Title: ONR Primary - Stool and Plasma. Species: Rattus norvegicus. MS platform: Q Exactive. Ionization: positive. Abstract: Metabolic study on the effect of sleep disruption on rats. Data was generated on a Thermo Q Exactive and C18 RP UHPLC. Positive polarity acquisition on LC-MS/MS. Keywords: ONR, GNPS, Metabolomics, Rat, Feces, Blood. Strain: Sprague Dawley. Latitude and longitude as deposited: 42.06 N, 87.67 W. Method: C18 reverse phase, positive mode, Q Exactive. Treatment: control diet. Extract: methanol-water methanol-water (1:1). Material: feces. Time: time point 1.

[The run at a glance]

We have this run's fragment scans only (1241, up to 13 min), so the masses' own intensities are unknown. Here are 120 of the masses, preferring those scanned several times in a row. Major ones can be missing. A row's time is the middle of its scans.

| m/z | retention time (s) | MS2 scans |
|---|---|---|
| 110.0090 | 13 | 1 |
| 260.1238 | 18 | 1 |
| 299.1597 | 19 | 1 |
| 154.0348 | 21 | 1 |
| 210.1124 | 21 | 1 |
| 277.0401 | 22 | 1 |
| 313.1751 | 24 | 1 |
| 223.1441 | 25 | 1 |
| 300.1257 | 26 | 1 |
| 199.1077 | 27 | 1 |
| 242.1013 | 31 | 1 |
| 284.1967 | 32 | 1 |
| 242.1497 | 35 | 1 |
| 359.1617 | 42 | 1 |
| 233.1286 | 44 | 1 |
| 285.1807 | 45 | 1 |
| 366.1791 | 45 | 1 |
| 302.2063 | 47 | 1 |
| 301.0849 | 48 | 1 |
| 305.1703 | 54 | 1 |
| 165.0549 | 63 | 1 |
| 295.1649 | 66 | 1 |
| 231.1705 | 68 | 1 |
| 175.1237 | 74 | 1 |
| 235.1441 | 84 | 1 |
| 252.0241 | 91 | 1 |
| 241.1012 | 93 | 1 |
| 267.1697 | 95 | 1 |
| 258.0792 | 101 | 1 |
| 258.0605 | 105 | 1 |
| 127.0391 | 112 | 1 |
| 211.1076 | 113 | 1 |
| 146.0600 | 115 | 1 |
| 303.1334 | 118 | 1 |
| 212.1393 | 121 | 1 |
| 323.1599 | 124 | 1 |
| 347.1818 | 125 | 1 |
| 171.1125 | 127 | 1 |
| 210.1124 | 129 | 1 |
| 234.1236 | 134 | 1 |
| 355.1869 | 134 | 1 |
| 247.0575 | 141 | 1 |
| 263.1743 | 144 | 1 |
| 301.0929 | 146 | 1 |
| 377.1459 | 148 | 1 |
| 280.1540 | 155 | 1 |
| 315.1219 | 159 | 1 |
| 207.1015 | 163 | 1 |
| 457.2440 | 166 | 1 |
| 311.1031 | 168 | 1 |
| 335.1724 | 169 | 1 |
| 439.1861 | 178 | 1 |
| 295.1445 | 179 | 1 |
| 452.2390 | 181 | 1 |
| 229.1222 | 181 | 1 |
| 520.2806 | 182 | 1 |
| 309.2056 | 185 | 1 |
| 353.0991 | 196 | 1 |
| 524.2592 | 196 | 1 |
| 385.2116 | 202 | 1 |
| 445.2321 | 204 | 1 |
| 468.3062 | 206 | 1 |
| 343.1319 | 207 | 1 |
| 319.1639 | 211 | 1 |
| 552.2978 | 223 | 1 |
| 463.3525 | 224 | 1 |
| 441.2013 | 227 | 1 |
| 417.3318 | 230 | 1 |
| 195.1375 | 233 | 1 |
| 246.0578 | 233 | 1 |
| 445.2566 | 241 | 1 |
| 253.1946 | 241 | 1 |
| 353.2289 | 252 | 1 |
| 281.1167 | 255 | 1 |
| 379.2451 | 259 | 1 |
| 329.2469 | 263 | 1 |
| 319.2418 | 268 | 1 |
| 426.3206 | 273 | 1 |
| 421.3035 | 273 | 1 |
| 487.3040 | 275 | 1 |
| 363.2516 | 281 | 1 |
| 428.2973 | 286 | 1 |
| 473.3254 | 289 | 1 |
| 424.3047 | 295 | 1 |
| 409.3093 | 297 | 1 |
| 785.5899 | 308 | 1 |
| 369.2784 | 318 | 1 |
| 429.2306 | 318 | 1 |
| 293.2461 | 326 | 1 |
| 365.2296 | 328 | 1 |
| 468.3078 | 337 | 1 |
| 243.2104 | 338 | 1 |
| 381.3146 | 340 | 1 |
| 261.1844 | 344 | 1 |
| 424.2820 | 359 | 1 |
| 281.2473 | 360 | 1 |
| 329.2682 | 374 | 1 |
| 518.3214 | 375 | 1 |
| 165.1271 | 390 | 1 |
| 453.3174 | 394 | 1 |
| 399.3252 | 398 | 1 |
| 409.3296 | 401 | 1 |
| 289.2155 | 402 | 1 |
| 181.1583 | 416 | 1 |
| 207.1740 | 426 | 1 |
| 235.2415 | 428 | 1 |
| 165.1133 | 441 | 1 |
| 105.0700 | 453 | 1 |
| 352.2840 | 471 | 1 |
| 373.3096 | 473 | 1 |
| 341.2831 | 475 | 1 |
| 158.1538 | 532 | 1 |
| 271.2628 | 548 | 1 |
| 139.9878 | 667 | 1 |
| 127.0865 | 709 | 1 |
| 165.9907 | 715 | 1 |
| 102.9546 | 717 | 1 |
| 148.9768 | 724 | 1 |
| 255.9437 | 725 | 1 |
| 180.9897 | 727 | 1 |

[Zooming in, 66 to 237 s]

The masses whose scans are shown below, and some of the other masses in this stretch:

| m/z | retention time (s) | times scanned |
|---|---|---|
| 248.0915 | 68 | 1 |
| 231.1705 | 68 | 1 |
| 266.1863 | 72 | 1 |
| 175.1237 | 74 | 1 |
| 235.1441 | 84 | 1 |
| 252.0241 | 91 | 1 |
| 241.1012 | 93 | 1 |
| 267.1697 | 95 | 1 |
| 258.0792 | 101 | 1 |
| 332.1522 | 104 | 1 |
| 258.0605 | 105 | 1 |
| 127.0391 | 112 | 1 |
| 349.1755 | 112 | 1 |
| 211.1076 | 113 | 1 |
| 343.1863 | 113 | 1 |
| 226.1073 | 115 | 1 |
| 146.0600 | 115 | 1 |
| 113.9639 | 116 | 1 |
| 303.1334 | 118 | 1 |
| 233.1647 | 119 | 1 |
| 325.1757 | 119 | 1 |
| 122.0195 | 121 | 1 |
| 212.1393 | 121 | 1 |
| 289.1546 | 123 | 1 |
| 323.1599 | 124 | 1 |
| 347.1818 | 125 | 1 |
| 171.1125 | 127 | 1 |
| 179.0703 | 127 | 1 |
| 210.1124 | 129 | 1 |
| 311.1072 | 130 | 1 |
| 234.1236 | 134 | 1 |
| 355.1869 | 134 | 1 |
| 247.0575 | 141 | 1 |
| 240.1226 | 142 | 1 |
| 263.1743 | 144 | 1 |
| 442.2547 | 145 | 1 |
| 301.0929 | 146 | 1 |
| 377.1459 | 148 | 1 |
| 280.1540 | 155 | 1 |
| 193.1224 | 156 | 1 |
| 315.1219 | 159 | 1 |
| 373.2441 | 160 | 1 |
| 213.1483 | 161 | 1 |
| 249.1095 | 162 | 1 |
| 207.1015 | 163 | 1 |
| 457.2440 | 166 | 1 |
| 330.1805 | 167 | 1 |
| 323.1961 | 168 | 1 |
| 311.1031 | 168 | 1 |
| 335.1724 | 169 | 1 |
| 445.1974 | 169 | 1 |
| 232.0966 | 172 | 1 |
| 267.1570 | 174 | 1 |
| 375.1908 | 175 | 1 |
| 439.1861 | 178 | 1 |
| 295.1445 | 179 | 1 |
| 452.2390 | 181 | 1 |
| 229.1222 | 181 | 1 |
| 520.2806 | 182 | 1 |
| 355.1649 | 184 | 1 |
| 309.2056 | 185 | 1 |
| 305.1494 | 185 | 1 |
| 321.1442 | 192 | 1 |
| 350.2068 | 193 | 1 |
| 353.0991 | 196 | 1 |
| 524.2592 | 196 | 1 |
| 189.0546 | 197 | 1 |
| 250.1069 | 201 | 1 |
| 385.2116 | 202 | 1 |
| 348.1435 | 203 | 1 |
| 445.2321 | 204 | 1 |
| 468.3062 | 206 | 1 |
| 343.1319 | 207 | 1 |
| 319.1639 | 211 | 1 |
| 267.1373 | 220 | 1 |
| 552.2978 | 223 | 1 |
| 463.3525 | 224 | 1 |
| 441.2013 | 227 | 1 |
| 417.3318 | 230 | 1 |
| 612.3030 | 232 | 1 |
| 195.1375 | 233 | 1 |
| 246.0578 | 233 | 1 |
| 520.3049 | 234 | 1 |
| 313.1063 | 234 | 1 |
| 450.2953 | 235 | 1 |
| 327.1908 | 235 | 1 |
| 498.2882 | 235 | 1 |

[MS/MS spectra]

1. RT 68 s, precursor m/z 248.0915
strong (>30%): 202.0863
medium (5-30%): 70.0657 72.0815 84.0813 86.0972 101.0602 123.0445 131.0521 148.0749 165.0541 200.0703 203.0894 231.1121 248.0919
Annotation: Ion C13H14NO4+, likely [M+H]+ of C13H13NO4; structure open. (p = 0.86). Likely class: Carboxylic acids and derivatives.
Chance of each structure for C13H13NO4 [M+H]+:
2-(but-2-ynoylamino)-3-(4-hydroxyphenyl)propanoic acid, CC#CC(=O)NC(Cc1ccc(O)cc1)C(=O)O (45%)
something else (55%)
Peak formulas, by exact mass:
248.0919 C13H14NO4+ (precursor)
202.0863 C12H12NO2+ (CH2O2 lost)
200.0703 C12H10NO2+ (CH4O2 lost)
165.0541 C9H9O3+ (C4H5NO lost)
123.0445 C7H7O2+
101.0602 C5H9O2+
84.0813 C5H10N+
70.0657 C4H8N+

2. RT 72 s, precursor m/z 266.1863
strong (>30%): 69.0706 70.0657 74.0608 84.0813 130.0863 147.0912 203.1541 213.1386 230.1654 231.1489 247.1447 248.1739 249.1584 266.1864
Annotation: C14H24N3O2+ fits the precursor's mass; [M+H]+ of C14H23N3O2. Structure not assigned.
Peak formulas, by exact mass:
266.1864 C14H24N3O2+ (precursor)
231.1489 C14H19N2O+ (H2O + NH3 lost)
230.1654 C14H20N3+ (2 H2O lost)
213.1386 C14H17N2+ (2 H2O + NH3 lost)
203.1541 C13H19N2+ (CH5NO2 lost)
147.0912 C9H11N2+
130.0863 C6H12NO2+
84.0813 C5H10N+
74.0608 C3H8NO+
70.0657 C4H8N+
69.0706 C5H9+

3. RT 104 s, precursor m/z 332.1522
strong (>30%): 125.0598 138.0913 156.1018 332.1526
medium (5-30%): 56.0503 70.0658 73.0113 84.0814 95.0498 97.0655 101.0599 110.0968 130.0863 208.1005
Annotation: Tentative composition C15H26NO5S+. (p = 0.71).
Peak formulas, by exact mass:
332.1526 C15H26NO5S+ (precursor)
208.1005 C8H18NO3S+
156.1018 C8H14NO2+
138.0913 C8H12NO+
130.0863 C6H12NO2+
125.0598 C7H9O2+
110.0968 C7H12N+
101.0599 C5H9O2+
97.0655 C6H9O+
95.0498 C6H7O+
84.0814 C5H10N+
73.0113 C3H5S+
70.0658 C4H8N+
56.0503 C3H6N+

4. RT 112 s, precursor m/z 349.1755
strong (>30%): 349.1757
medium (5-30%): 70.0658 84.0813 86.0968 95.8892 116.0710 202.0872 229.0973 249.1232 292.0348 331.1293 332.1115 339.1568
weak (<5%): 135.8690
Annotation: Tentative composition C18H25N2O5+. This scan alone may not settle the call. (p = 0.74).
Peak formulas, by exact mass:
349.1757 C18H25N2O5+ (precursor)
249.1232 C13H17N2O3+
229.0973 C13H13N2O2+
202.0872 C12H12NO2+
116.0710 C5H10NO2+
86.0968 C5H12N+
84.0813 C5H10N+
70.0658 C4H8N+

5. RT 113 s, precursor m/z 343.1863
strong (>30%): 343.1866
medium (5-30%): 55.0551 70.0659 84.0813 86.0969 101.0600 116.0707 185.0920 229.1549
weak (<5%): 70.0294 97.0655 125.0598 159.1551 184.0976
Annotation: Tentative composition C16H27N2O6+. Another ion of the same compound would help confirm this. (p = 0.57).
Peak formulas, by exact mass:
343.1866 C16H27N2O6+ (precursor)
229.1549 C11H21N2O3+
185.0920 C8H13N2O3+
184.0976 C9H14NO3+
125.0598 C7H9O2+
116.0707 C5H10NO2+
101.0600 C5H9O2+
97.0655 C6H9O+
86.0969 C5H12N+
84.0813 C5H10N+
70.0659 C4H8N+
70.0294 C3H4NO+
55.0551 C4H7+

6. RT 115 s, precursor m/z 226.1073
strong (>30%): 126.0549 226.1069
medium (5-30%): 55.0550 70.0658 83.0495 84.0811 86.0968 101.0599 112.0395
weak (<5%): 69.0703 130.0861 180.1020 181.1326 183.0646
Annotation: The ion is C11H16NO4+. This scan alone may not settle the call. (p = 0.91).
Peak formulas, by exact mass:
226.1069 C11H16NO4+ (precursor)
183.0646 C9H11O4+ (C2H5N lost)
180.1020 C10H14NO2+ (CH2O2 lost)
130.0861 C6H12NO2+ (C5H4O2 lost)
126.0549 C6H8NO2+
112.0395 C5H6NO2+
101.0599 C5H9O2+
86.0968 C5H12N+
84.0811 C5H10N+
83.0495 C5H7O+
70.0658 C4H8N+
69.0703 C5H9+
55.0550 C4H7+

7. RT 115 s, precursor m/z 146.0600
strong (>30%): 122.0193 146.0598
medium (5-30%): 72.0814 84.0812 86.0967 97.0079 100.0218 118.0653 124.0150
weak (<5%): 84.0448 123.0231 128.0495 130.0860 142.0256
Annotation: Tentative composition C9H8NO+. May be an in-source fragment. Much of the strong signal is not assigned to this ion.

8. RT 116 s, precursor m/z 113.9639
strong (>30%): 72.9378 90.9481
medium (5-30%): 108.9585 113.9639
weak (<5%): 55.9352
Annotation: Likely iron adduct ion: FeC2H4NO+. (p = 0.97)

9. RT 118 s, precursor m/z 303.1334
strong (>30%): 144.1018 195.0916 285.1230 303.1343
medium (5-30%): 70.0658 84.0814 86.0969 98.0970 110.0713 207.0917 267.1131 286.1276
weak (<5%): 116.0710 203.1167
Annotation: Tentatively Aspergillspin B, OCC(O)C(O)CC(O)c1nccc2c1[nH]c1ccccc12 (C16H18N2O4, [M+H]+). (p = 0.54).
Chance of each structure for C16H18N2O4 [M+H]+:
Aspergillspin B, OCC(O)C(O)CC(O)c1nccc2c1[nH]c1ccccc12 (54%)
something else (46%)
Peak formulas, by exact mass:
303.1343 C16H19N2O4+ (precursor)
285.1230 C16H17N2O3+ (H2O lost)
267.1131 C16H15N2O2+ (2 H2O lost)
207.0917 C14H11N2+
195.0916 C13H11N2+
144.1018 C7H14NO2+
116.0710 C5H10NO2+
98.0970 C6H12N+
86.0969 C5H12N+
84.0814 C5H10N+
70.0658 C4H8N+

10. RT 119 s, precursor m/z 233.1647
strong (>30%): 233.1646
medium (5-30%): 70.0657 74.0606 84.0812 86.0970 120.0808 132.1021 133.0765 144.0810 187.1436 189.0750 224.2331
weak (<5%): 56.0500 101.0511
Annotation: Ion C14H21N2O+, likely [M+H]+ of C14H20N2O; structure open. This scan alone may not settle the call. (p = 0.74).
Chance of each structure for C14H20N2O [M+H]+:
Cc1cccc(C)c1NC(=O)C1CCCCN1 (8%)
Pyrrocaine, Cc1cccc(C)c1NC(=O)CN1CCCC1 (3%)
something else (89%)
Peak formulas, by exact mass:
233.1646 C14H21N2O+ (precursor)
144.0810 C10H10N+ (C4H11NO lost)
133.0765 C8H9N2+
120.0808 C8H10N+
86.0970 C5H12N+
84.0812 C5H10N+
74.0606 C3H8NO+
70.0657 C4H8N+
56.0500 C3H6N+

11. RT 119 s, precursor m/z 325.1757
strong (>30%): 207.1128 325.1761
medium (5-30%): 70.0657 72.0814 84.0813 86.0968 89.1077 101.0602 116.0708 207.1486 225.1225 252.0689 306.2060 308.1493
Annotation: Tentative composition C16H25N2O5+. The call may need more than this one scan. (p = 0.67).
Peak formulas, by exact mass:
325.1761 C16H25N2O5+ (precursor)
308.1493 C16H22NO5+ (NH3 lost)
207.1486 C12H19N2O+
207.1128 C11H15N2O2+
116.0708 C5H10NO2+
101.0602 C5H9O2+
89.1077 C4H13N2+
86.0968 C5H12N+
84.0813 C5H10N+
72.0814 C4H10N+
70.0657 C4H8N+

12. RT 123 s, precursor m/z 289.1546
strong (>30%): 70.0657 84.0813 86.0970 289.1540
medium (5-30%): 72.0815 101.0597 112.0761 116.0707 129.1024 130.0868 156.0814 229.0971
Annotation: The ion is C16H21N2O3+. (p = 0.99).
Peak formulas, by exact mass:
289.1540 C16H21N2O3+ (precursor)
229.0971 C13H13N2O2+ (C3H8O lost)
156.0814 C11H10N+
130.0868 C6H12NO2+
129.1024 C6H13N2O+
116.0707 C5H10NO2+
112.0761 C6H10NO+
101.0597 C5H9O2+
86.0970 C5H12N+
84.0813 C5H10N+
72.0815 C4H10N+
70.0657 C4H8N+

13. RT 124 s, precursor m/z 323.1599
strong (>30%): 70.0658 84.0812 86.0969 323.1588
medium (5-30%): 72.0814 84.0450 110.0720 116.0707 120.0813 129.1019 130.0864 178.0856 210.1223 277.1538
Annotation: Ion C16H23N2O5+, likely [M+H]+ of C16H22N2O5; structure open. This scan alone may not settle the call. (p = 0.88).
Chance of each structure for C16H22N2O5 [M+H]+:
Feruloyl lysine, COc1cc(C=CC(=O)NCCCCC(N)C(=O)O)ccc1O (in silico) (10%)
something else (90%)
Peak formulas, by exact mass:
323.1588 C16H23N2O5+ (precursor)
178.0856 C10H12NO2+
130.0864 C6H12NO2+
129.1019 C6H13N2O+
120.0813 C8H10N+
116.0707 C5H10NO2+
86.0969 C5H12N+
84.0812 C5H10N+
84.0450 C4H6NO+
72.0814 C4H10N+
70.0658 C4H8N+

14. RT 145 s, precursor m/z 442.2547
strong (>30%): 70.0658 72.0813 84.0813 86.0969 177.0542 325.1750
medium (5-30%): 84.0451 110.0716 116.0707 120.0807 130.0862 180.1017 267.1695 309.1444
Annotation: Fragments with one fitting formula: 130.0862 C6H12NO2+, 120.0807 C8H10N+, 116.0707 C5H10NO2+, 110.0716 C5H8N3+, 86.0969 C5H12N+, 84.0813 C5H10N+, 84.0451 C4H6NO+, 72.0813 C4H10N+, 70.0658 C4H8N+. No confident formula. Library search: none.

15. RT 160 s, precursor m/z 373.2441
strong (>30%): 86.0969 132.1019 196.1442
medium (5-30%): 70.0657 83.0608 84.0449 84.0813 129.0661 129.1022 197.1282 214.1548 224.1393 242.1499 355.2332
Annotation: Ion C17H33N4O5+, likely [M+H]+ of C17H32N4O5; structure open. (p = 0.98).
Chance of each structure for C17H32N4O5 [M+H]+:
Gln-Ile-Leu, CCC(C)C(NC(=O)C(N)CCC(N)=O)C(=O)NC(CC(C)C)C(=O)O (8%)
Gln-Leu-Ile, CCC(C)C(NC(=O)C(CC(C)C)NC(=O)C(N)CCC(N)=O)C(=O)O (5%)
Gln-Leu-Leu, CC(C)CC(NC(=O)C(CC(C)C)NC(=O)C(N)CCC(N)=O)C(=O)O (5%)
something else (82%)
Peak formulas, by exact mass:
355.2332 C17H31N4O4+ (H2O lost)
242.1499 C11H20N3O3+
224.1393 C11H18N3O2+
214.1548 C10H20N3O2+
197.1282 C10H17N2O2+
196.1442 C10H18N3O+
132.1019 C6H14NO2+
129.1022 C6H13N2O+
129.0661 C5H9N2O2+
86.0969 C5H12N+
84.0813 C5H10N+
84.0449 C4H6NO+
83.0608 C4H7N2+
70.0657 C4H8N+

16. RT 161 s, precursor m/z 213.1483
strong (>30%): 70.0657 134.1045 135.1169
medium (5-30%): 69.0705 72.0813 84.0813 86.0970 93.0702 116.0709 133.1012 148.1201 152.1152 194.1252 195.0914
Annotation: Fragments with one fitting formula: 135.1169 C10H15+, 93.0702 C7H9+, 69.0705 C5H9+. No confident formula. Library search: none.

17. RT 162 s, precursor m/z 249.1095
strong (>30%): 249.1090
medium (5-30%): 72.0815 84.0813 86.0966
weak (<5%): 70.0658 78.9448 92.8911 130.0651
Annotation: Fragments with one fitting formula: 130.0651 C9H8N+, 86.0966 C5H12N+, 84.0813 C5H10N+, 72.0815 C4H10N+, 70.0658 C4H8N+. No confident formula. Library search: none.

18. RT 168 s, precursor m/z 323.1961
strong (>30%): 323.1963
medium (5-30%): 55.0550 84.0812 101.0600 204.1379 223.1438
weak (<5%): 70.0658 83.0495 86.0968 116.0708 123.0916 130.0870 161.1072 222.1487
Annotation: Tentative composition C17H27N2O4+. (p = 0.64).
Peak formulas, by exact mass:
323.1963 C17H27N2O4+ (precursor)
223.1438 C12H19N2O2+
222.1487 C13H20NO2+
204.1379 C13H18NO+
161.1072 C10H13N2+
130.0870 C6H12NO2+
123.0916 C7H11N2+
116.0708 C5H10NO2+
101.0600 C5H9O2+
86.0968 C5H12N+
84.0812 C5H10N+
83.0495 C5H7O+
70.0658 C4H8N+
55.0550 C4H7+

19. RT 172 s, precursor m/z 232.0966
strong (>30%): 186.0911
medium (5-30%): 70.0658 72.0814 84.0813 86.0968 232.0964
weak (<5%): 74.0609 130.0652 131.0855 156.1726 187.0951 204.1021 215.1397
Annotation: The ion is C13H14NO3+. (p = 0.98).
Chance of each structure for C13H13NO3 [M+H]+:
O=C(O)C(Cc1ccccc1)N1CC=CC1=O (in silico) (14%)
2-(furan-2-ylamino)-3-phenylpropanoic acid, O=C(O)C(Cc1ccccc1)Nc1ccco1 (10%)
something else (76%)
Peak formulas, by exact mass:
232.0964 C13H14NO3+ (precursor)
186.0911 C12H12NO+ (CH2O2 lost)
131.0855 C10H11+
84.0813 C5H10N+
74.0609 C3H8NO+
70.0658 C4H8N+

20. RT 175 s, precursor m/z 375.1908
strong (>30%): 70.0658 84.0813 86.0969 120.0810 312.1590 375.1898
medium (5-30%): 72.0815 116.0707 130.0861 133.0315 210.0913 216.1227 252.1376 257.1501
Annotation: Ion C20H27N2O5+, likely [M+H]+ of C20H26N2O5; structure open. (p = 0.81).
Peak formulas, by exact mass:
375.1898 C20H27N2O5+ (precursor)
312.1590 C19H22NO3+ (CH5NO2 lost)
257.1501 C12H21N2O4+
216.1227 C10H18NO4+
210.0913 C14H12NO+
130.0861 C6H12NO2+
120.0810 C8H10N+
116.0707 C5H10NO2+
86.0969 C5H12N+
84.0813 C5H10N+
72.0815 C4H10N+
70.0658 C4H8N+

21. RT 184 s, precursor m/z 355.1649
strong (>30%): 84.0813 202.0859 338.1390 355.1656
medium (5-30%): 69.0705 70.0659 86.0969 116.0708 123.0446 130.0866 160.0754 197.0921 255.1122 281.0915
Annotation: Precursor ion composition C20H23N2O4+; no structure assigned.
Peak formulas, by exact mass:
355.1656 C20H23N2O4+ (precursor)
338.1390 C20H20NO4+ (NH3 lost)
281.0915 C16H13N2O3+ (C4H10O lost)
255.1122 C15H15N2O2+
202.0859 C12H12NO2+
197.0921 C9H13N2O3+
160.0754 C10H10NO+
130.0866 C6H12NO2+
123.0446 C7H7O2+
116.0708 C5H10NO2+
86.0969 C5H12N+
84.0813 C5H10N+
70.0659 C4H8N+
69.0705 C5H9+

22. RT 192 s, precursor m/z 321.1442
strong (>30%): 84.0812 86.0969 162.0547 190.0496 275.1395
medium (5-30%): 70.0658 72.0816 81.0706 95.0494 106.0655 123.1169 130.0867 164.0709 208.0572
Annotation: Tentative composition C16H21N2O5+. (p = 0.61).
Peak formulas, by exact mass:
275.1395 C15H19N2O3+ (CH2O2 lost)
190.0496 C10H8NO3+
164.0709 C9H10NO2+
162.0547 C9H8NO2+
130.0867 C6H12NO2+
123.1169 C9H15+
106.0655 C7H8N+
95.0494 C6H7O+
86.0969 C5H12N+
84.0812 C5H10N+
81.0706 C6H9+
72.0816 C4H10N+
70.0658 C4H8N+

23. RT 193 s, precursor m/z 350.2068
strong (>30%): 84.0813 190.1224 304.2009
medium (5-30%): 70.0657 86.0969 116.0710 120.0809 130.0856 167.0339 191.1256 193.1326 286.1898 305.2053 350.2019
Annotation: The ion is C18H28N3O4+. (p = 0.98).
Peak formulas, by exact mass:
190.1224 C12H16NO+
167.0339 C8H7O4+
130.0856 C6H12NO2+
120.0809 C8H10N+
116.0710 C5H10NO2+
86.0969 C5H12N+
84.0813 C5H10N+
70.0657 C4H8N+

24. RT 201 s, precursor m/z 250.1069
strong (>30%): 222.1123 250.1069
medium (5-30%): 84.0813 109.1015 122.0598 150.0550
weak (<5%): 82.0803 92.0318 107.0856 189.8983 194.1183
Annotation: The ion is C13H16NO4+. (p = 1.00).
Peak formulas, by exact mass:
250.1069 C13H16NO4+ (precursor)
222.1123 C12H16NO3+ (CO lost)
194.1183 C11H16NO2+ (C2O2 lost)
150.0550 C8H8NO2+
122.0598 C7H8NO+
109.1015 C8H13+
107.0856 C8H11+
84.0813 C5H10N+

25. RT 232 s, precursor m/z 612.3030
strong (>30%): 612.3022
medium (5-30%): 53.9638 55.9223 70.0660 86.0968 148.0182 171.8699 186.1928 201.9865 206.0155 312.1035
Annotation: Tentative composition C34H43N3NaO6+. Another ion of the same compound would help confirm this. (p = 0.73).
Peak formulas, by exact mass:
612.3022 C34H43N3NaO6+ (precursor)
312.1035 C21H14NO2+
86.0968 C5H12N+
70.0660 C4H8N+

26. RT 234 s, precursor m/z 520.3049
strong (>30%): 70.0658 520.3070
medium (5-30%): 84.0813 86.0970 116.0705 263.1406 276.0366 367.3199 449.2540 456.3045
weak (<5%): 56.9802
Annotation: Tentative composition C27H47NNaO5S+. This scan alone may not settle the call. (p = 0.63).
Peak formulas, by exact mass:
520.3070 C27H47NNaO5S+ (precursor)
116.0705 C5H10NO2+
86.0970 C5H12N+
84.0813 C5H10N+
70.0658 C4H8N+
56.9802 C2HS+

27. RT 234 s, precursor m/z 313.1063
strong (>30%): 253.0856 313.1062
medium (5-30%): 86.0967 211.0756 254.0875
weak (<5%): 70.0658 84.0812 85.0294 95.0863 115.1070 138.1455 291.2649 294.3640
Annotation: Tentative composition C18H17O5+. This scan alone may not settle the call. (p = 0.82).
Peak formulas, by exact mass:
313.1062 C18H17O5+ (precursor)
253.0856 C16H13O3+ (C2H4O2 lost)
211.0756 C14H11O2+

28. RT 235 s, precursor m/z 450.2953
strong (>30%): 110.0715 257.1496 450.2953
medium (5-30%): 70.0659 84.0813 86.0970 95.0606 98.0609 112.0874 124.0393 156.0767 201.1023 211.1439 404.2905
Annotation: Ion C24H40N3O5+, likely [M+H]+ of C24H39N3O5; structure open. (p = 0.79). Likely class: Carboxylic acids and derivatives.
Peak formulas, by exact mass:
450.2953 C24H40N3O5+ (precursor)
404.2905 C23H38N3O3+ (CH2O2 lost)
257.1496 C12H21N2O4+
211.1439 C11H19N2O2+
201.1023 C12H13N2O+
156.0767 C6H10N3O2+
124.0393 C6H6NO2+
112.0874 C5H10N3+
110.0715 C5H8N3+
98.0609 C5H8NO+
95.0606 C5H7N2+
86.0970 C5H12N+
84.0813 C5H10N+
70.0659 C4H8N+

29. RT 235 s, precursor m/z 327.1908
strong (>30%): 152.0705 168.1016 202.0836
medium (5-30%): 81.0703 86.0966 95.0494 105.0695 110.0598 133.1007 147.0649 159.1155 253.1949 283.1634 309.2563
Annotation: Fragments with one fitting formula: 152.0705 C8H10NO2+, 110.0598 C6H8NO+, 105.0695 C8H9+, 95.0494 C6H7O+, 86.0966 C5H12N+, 81.0703 C6H9+. Tentative formulas, best first: C16H27N2O5+ 0.31. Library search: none.

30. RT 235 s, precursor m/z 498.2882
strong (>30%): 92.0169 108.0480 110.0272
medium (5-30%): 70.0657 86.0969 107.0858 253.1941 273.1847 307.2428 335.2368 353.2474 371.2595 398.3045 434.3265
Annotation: Tentative composition C26H44NO6S+. (p = 0.88).
Peak formulas, by exact mass:
434.3265 C26H44NO4+ (O2S lost)
398.3045 C26H40NO2+
371.2595 C24H35O3+
353.2474 C24H33O2+
335.2368 C24H31O+
307.2428 C23H31+
273.1847 C18H25O2+
110.0272 C2H8NO2S+
108.0480 C3H10NOS+
107.0858 C8H11+
92.0169 C2H6NOS+
86.0969 C5H12N+
70.0657 C4H8N+

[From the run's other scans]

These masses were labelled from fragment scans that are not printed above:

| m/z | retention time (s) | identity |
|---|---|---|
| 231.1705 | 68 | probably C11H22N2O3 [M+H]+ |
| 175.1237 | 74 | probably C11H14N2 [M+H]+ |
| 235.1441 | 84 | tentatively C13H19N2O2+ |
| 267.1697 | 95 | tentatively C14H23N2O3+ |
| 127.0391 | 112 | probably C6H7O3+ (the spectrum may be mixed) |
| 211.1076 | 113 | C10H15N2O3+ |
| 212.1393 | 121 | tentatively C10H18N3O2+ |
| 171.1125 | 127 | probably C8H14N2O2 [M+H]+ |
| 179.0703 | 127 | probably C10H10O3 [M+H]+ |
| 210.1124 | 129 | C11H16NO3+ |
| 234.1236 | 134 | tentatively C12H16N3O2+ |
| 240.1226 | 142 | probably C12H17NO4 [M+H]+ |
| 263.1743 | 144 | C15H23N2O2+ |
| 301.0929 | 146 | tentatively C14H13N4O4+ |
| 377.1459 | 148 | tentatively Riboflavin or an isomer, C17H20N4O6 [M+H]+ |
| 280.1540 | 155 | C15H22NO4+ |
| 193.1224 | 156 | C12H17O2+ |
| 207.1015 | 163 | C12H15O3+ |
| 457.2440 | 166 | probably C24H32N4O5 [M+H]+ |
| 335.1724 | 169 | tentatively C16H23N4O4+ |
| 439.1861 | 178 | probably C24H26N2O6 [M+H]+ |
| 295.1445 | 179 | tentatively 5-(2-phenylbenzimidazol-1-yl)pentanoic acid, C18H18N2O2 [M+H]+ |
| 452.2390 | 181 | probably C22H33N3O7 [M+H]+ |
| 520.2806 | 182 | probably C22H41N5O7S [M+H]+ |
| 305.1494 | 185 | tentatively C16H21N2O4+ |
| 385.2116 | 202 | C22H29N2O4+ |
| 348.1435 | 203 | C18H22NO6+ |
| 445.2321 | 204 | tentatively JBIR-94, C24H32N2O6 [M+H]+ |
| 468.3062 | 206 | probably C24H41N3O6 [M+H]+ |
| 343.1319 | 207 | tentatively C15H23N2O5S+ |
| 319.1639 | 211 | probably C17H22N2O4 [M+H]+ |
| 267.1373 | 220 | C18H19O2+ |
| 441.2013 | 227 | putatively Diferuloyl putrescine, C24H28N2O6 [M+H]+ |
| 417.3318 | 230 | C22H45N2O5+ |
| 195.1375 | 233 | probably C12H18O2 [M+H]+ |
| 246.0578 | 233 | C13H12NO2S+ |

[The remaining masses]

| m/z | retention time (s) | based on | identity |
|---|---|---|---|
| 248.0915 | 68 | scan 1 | probably C13H13NO4 [M+H]+ |
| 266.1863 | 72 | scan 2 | probably C14H23N3O2 [M+H]+ |
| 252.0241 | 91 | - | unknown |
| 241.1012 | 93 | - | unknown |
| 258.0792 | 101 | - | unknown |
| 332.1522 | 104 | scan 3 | tentatively C15H26NO5S+ |
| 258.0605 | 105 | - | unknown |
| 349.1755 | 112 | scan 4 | tentatively C18H25N2O5+ |
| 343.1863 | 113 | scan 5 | tentatively C16H27N2O6+ |
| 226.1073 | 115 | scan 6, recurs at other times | probably C11H16NO4+ (perhaps background, or a peak's tail) |
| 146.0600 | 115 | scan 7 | tentatively C9H8NO+ (the spectrum may be mixed) |
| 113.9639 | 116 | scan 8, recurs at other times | probably an iron adduct ion (perhaps background, or a peak's tail) |
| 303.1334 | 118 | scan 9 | tentatively Aspergillspin B, C16H18N2O4 [M+H]+ |
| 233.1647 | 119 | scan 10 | probably C14H20N2O [M+H]+ |
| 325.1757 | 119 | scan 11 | tentatively C16H25N2O5+ |
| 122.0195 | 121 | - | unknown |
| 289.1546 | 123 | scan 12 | C16H21N2O3+ |
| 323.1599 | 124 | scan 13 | probably C16H22N2O5 [M+H]+ |
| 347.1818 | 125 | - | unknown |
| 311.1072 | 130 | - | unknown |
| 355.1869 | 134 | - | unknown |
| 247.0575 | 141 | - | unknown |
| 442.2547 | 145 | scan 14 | unknown |
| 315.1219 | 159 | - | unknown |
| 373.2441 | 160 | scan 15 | probably C17H32N4O5 [M+H]+ |
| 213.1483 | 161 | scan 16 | unknown |
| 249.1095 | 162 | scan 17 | unknown |
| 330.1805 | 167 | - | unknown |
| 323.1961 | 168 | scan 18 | tentatively C17H27N2O4+ |
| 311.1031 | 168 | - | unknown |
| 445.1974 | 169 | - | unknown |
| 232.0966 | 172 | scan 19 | C13H14NO3+ |
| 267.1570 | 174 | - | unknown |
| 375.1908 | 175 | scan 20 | probably C20H26N2O5 [M+H]+ |
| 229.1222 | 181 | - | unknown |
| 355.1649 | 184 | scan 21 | C20H23N2O4+ |
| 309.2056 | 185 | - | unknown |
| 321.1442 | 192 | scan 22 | tentatively C16H21N2O5+ |
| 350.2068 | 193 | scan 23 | C18H28N3O4+ |
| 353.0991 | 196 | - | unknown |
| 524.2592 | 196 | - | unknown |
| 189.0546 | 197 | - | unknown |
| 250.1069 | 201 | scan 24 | C13H16NO4+ |
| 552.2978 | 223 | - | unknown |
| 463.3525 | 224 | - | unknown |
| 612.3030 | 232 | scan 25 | tentatively C34H43N3NaO6+ |
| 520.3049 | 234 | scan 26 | tentatively C27H47NNaO5S+ |
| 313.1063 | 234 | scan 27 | tentatively C18H17O5+ |
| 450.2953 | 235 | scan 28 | probably C24H39N3O5 [M+H]+ |
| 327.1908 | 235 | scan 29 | unknown |
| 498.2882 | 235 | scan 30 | tentatively C26H44NO6S+ |